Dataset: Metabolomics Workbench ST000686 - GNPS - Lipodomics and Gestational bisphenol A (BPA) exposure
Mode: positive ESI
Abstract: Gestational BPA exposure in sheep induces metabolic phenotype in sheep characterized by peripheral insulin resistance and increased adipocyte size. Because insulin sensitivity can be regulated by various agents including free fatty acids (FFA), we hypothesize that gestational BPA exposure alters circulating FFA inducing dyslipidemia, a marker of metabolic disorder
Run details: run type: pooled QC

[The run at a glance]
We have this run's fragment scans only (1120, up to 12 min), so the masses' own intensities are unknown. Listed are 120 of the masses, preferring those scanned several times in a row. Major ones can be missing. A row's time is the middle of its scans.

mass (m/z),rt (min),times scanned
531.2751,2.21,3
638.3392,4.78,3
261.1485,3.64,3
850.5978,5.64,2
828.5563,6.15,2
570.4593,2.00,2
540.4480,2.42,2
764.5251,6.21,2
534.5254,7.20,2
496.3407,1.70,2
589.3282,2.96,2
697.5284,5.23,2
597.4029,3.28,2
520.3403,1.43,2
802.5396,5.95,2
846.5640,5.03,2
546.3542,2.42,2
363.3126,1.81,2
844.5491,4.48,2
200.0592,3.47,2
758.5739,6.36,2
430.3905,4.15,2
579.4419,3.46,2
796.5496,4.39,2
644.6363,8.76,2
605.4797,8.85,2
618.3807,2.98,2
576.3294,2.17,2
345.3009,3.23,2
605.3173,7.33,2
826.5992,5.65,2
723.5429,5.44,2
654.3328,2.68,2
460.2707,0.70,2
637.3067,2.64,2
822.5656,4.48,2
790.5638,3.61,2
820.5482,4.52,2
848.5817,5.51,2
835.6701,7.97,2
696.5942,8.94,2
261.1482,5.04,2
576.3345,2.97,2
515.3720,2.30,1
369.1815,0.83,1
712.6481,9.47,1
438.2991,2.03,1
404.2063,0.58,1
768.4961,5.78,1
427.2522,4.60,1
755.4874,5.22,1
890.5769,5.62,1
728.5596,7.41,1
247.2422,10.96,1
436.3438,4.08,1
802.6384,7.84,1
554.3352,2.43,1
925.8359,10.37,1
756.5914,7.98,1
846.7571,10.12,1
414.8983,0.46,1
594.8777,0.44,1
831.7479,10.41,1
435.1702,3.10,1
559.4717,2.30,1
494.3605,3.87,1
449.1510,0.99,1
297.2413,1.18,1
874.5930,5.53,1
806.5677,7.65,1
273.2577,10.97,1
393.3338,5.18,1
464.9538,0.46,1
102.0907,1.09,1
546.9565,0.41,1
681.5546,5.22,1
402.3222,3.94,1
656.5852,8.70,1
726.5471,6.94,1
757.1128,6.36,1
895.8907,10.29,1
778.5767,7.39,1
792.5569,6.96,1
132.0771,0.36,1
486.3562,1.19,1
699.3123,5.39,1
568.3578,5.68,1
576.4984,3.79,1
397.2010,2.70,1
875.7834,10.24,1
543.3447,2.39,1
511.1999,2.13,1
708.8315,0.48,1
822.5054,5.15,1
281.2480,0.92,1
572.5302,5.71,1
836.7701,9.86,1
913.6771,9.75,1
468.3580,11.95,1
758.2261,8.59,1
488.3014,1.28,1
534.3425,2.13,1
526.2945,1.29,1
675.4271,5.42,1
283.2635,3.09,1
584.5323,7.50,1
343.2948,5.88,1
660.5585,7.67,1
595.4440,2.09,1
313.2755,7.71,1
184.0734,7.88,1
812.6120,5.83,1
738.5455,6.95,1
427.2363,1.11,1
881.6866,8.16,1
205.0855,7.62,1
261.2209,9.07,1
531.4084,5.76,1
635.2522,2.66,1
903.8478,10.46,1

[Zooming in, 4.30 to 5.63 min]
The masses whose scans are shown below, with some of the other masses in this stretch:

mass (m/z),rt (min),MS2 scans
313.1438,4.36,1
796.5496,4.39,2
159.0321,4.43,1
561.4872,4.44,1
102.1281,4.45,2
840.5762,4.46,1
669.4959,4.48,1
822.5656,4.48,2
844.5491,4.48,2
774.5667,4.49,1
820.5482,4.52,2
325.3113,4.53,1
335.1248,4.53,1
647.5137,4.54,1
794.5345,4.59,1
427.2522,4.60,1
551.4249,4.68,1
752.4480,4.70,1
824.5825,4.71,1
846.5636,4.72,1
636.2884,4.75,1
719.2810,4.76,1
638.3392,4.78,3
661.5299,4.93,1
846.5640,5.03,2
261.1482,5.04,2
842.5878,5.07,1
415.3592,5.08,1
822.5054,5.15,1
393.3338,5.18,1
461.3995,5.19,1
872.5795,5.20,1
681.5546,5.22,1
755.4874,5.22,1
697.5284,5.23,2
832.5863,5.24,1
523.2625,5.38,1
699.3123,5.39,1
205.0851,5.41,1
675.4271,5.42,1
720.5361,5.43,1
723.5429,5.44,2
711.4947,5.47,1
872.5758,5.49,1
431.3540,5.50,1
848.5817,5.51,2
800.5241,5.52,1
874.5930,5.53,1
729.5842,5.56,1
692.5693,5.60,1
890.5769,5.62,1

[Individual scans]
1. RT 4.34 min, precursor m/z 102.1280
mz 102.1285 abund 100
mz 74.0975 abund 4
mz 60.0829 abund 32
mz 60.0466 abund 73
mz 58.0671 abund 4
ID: Best ion formula, uncertain: C6H16N+. May be an in-source fragment.

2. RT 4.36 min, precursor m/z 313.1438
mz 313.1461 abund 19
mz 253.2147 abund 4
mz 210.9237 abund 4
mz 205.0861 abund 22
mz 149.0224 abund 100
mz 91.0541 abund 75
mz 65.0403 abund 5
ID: [M+H]+ of C19H20O4; probably Benzyl butyl phthalate, CCCCOC(=O)c1ccccc1C(=O)OCc1ccccc1 or a near isomer.
Possible structures for C19H20O4 [M+H]+ (probability): Benzyl butyl phthalate, CCCCOC(=O)c1ccccc1C(=O)OCc1ccccc1 (0.48) | other (0.52)
Peaks: 91.0541: C7H7+ | 149.0224: C8H5O3+ | 205.0861: C12H13O3+ | 313.1461: C19H21O4+ precursor

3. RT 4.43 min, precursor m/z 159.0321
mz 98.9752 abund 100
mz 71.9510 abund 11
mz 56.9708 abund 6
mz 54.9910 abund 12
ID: Reads as inorganic or metal-containing ion.

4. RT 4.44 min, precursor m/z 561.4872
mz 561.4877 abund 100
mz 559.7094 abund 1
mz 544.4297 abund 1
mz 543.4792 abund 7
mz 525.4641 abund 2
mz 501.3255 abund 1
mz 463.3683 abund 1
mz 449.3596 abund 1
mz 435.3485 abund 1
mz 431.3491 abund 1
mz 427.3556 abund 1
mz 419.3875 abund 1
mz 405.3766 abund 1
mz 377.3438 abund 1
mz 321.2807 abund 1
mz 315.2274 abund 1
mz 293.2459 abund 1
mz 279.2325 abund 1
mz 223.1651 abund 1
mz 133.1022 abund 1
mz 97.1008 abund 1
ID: Candidate ion formulas, none certain: C36H65O4+, score 0.93. The first would be C36H64O4 as [M+H]+. If C36H65O4+: fragment formulas: 543.4792 C36H63O3+, 525.4641 C36H61O2+, 449.3596 C28H49O4+, 435.3485 C27H47O4+, 431.3491 C28H47O3+, 419.3875 C28H51O2+, 293.2459 C19H33O2+, 279.2325 C18H31O2+, 97.1008 C7H13+. Neutral losses: 2 H2O to 525.4641.

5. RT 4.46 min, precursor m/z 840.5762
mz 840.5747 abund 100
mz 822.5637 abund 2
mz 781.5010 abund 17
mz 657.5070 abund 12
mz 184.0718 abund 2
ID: Best ion formula, uncertain: C46H83NO10P+. Another ion of the same compound would help confirm this.
Peaks: 184.0718: C5H15NO4P+ | 781.5010: C43H74O10P+ (loss of C3H9N) | 822.5637: C46H81NO9P+ (loss of H2O) | 840.5747: C46H83NO10P+ precursor

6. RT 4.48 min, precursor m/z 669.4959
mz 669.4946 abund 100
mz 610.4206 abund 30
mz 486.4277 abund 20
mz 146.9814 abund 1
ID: Tentatively the lipid SM 30:1;O2 (C35H71N2O6P, [M+Na]+).
Peaks: 146.9814: C2H5NaO4P+ | 610.4206: C32H62NNaO6P+ (loss of C3H9N) | 669.4946: C35H71N2NaO6P+ precursor

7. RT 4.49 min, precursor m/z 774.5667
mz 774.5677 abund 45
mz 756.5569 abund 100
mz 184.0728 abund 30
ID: Likely the lipid PC 34:2;O (C42H80NO9P, [M+H]+).
Peaks: 184.0728: C5H15NO4P+ | 756.5569: C42H79NO8P+ (loss of H2O) | 774.5677: C42H81NO9P+ precursor

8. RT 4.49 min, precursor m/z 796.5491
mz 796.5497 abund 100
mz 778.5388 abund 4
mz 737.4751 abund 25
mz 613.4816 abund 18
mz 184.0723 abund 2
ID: Best ion formula, uncertain: C44H79NO9P+. This scan alone may not settle the call.
Peaks: 184.0723: C5H15NO4P+ | 737.4751: C41H70O9P+ (loss of C3H9N) | 778.5388: C44H77NO8P+ (loss of H2O) | 796.5497: C44H79NO9P+ precursor

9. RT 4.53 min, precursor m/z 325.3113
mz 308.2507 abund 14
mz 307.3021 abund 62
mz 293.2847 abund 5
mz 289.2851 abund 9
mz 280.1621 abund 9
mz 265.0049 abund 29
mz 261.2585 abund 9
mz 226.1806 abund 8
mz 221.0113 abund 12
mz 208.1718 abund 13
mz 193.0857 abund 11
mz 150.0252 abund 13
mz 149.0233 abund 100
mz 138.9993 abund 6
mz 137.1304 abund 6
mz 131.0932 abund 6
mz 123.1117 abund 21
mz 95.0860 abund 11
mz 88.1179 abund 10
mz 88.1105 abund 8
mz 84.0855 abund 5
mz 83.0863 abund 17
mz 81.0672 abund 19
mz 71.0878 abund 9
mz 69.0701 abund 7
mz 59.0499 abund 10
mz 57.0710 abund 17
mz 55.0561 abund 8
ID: Best ion formula, uncertain: C21H41O2+.

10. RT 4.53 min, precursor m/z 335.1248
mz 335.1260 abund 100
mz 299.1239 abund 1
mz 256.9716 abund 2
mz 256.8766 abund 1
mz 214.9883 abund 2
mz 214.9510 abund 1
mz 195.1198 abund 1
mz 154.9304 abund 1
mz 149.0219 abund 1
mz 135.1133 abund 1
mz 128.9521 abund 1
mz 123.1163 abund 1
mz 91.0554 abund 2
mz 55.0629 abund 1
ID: The ion is C19H20NaO4+. Another ion of the same compound would help confirm this.

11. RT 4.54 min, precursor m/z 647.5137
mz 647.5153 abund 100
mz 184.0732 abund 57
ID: Elutes with scan 6, and together they fit one molecule, C35H71N2O6P, as [M+Na]+ there and [M+H]+ here. SM 30:1;O2, C35H71N2O6P, [M+H]+; sphingomyelin by its class-specific fragments. Sum composition; the individual chains are not resolved.
Peaks: 184.0732: C5H15NO4P+ | 647.5153: C35H72N2O6P+ precursor

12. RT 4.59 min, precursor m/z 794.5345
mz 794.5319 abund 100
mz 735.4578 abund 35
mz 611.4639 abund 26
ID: Likely the lipid PC 34:3;O (C42H78NO9P, [M+Na]+).
Peaks: 735.4578: C39H69NaO9P+ (loss of C3H9N) | 794.5319: C42H78NNaO9P+ precursor

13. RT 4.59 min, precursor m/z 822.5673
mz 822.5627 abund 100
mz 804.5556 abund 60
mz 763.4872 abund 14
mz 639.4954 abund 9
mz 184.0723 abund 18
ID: Likely the lipid PC 38:6;O (C46H80NO9P, [M+H]+).
Peaks: 184.0723: C5H15NO4P+ | 763.4872: C43H72O9P+ (loss of C3H9N) | 804.5556: C46H79NO8P+ (loss of H2O) | 822.5627: C46H81NO9P+ precursor

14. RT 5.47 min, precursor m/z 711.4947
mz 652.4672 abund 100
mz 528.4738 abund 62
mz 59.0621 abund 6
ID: Best ion formula, uncertain: C40H72O8P+. Another ion of the same compound would help confirm this.

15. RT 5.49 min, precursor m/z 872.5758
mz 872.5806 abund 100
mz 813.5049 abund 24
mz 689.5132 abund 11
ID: Likely the lipid PC 40:6;O (C48H84NO9P, [M+Na]+).
Peaks: 813.5049: C45H75NaO9P+ (loss of C3H9N) | 872.5806: C48H84NNaO9P+ precursor

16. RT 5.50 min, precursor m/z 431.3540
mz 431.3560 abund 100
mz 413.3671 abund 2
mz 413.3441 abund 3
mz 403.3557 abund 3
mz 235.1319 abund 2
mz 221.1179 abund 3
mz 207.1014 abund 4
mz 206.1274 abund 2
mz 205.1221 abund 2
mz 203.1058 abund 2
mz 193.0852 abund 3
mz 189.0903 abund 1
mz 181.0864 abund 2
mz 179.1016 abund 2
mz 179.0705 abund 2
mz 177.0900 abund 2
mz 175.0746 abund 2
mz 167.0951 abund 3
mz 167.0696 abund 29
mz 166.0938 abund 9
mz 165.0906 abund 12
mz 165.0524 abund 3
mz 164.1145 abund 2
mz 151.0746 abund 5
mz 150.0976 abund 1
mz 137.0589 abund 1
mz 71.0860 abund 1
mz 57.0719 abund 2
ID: Neutral losses: CO to 403.3557. By mass alone: 71.0860 C5H11+.

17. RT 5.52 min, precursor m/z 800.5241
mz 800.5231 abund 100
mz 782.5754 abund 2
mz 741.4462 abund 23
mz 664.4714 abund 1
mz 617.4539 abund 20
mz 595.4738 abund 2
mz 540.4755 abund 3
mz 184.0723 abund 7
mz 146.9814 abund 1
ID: Tentatively the lipid PC 36:6 (C44H76NO8P, [M+Na]+).
Peaks: 146.9814: C2H5NaO4P+ | 741.4462: C41H67NaO8P+ (loss of C3H9N) | 800.5231: C44H76NNaO8P+ precursor

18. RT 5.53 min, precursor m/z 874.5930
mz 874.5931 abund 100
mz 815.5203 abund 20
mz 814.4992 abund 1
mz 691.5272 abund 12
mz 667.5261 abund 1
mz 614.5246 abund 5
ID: Likely the lipid PC 40:5;O (C48H86NO9P, [M+Na]+).
Peaks: 815.5203: C45H77NaO9P+ (loss of C3H9N) | 874.5931: C48H86NNaO9P+ precursor

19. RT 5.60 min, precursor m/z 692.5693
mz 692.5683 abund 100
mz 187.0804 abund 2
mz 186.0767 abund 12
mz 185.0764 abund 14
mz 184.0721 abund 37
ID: Candidate ion formulas, none certain: C37H79N3O6P+, score 0.27.

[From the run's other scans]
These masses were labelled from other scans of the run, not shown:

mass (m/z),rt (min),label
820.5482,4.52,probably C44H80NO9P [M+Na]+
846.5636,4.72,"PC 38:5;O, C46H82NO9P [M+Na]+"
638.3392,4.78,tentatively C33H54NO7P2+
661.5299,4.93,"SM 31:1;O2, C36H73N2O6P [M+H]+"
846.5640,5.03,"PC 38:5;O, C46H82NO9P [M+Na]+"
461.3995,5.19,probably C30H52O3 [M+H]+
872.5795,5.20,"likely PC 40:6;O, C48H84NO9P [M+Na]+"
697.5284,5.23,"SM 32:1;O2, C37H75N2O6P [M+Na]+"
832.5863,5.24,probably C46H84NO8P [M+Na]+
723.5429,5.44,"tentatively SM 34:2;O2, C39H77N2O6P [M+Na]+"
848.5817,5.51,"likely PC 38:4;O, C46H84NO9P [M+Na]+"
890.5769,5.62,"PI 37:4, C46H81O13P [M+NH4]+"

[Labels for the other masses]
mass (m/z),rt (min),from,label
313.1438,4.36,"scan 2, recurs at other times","likely Benzyl butyl phthalate or an isomer, C19H20O4 [M+H]+, usually a lab contaminant (perhaps background, or a peak's tail)"
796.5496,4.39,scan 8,tentatively C44H79NO9P+
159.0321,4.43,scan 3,probably an inorganic or metal-containing ion
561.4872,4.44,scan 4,unlabelled
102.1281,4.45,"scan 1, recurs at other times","tentatively C6H16N+ (perhaps background, or a peak's tail)"
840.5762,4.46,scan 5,tentatively C46H83NO10P+
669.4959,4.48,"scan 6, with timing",probably [M+Na]+ of the molecule that gives 647.5137 (SM 30:1;O2)
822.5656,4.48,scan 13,"likely PC 38:6;O, C46H80NO9P [M+H]+"
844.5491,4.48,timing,probably [M+Na]+ of the molecule that gives 822.5656 (likely PC 38:6;O)
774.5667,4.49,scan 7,"likely PC 34:2;O, C42H80NO9P [M+H]+"
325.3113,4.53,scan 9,tentatively C21H41O2+
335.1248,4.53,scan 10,probably C19H20NaO4+
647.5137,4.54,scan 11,"SM 30:1;O2, C35H71N2O6P [M+H]+"
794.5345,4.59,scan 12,"likely PC 34:3;O, C42H78NO9P [M+Na]+"
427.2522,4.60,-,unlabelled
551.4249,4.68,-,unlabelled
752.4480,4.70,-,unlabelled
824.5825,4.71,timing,probably [M+H]+ of the molecule that gives 846.5636 (PC 38:5;O)
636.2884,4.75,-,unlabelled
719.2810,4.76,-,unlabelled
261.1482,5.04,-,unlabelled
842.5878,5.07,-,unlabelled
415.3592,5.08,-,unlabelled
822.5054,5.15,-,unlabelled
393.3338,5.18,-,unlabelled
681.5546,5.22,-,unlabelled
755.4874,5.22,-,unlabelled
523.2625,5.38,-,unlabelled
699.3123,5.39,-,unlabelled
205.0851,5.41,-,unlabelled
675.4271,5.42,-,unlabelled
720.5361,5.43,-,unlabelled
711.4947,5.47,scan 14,tentatively C40H72O8P+
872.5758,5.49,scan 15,"likely PC 40:6;O, C48H84NO9P [M+Na]+"
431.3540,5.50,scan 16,unlabelled
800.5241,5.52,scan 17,"tentatively PC 36:6, C44H76NO8P [M+Na]+"
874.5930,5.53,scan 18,"likely PC 40:5;O, C48H86NO9P [M+Na]+"
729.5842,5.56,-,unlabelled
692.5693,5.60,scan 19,unlabelled

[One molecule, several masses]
- At 4.48 min, 2 masses probably come from one molecule, likely PC 38:6;O (C46H80NO9P): 822.5656 [M+H]+ and 844.5491 [M+Na]+.
- At 4.54 min, 2 masses probably come from one molecule, SM 30:1;O2 (C35H71N2O6P): 647.5137 [M+H]+ and 669.4959 [M+Na]+.
- At 4.72 min, 2 masses probably come from one molecule, PC 38:5;O (C46H82NO9P): 846.5636 [M+Na]+ and 824.5825 [M+H]+.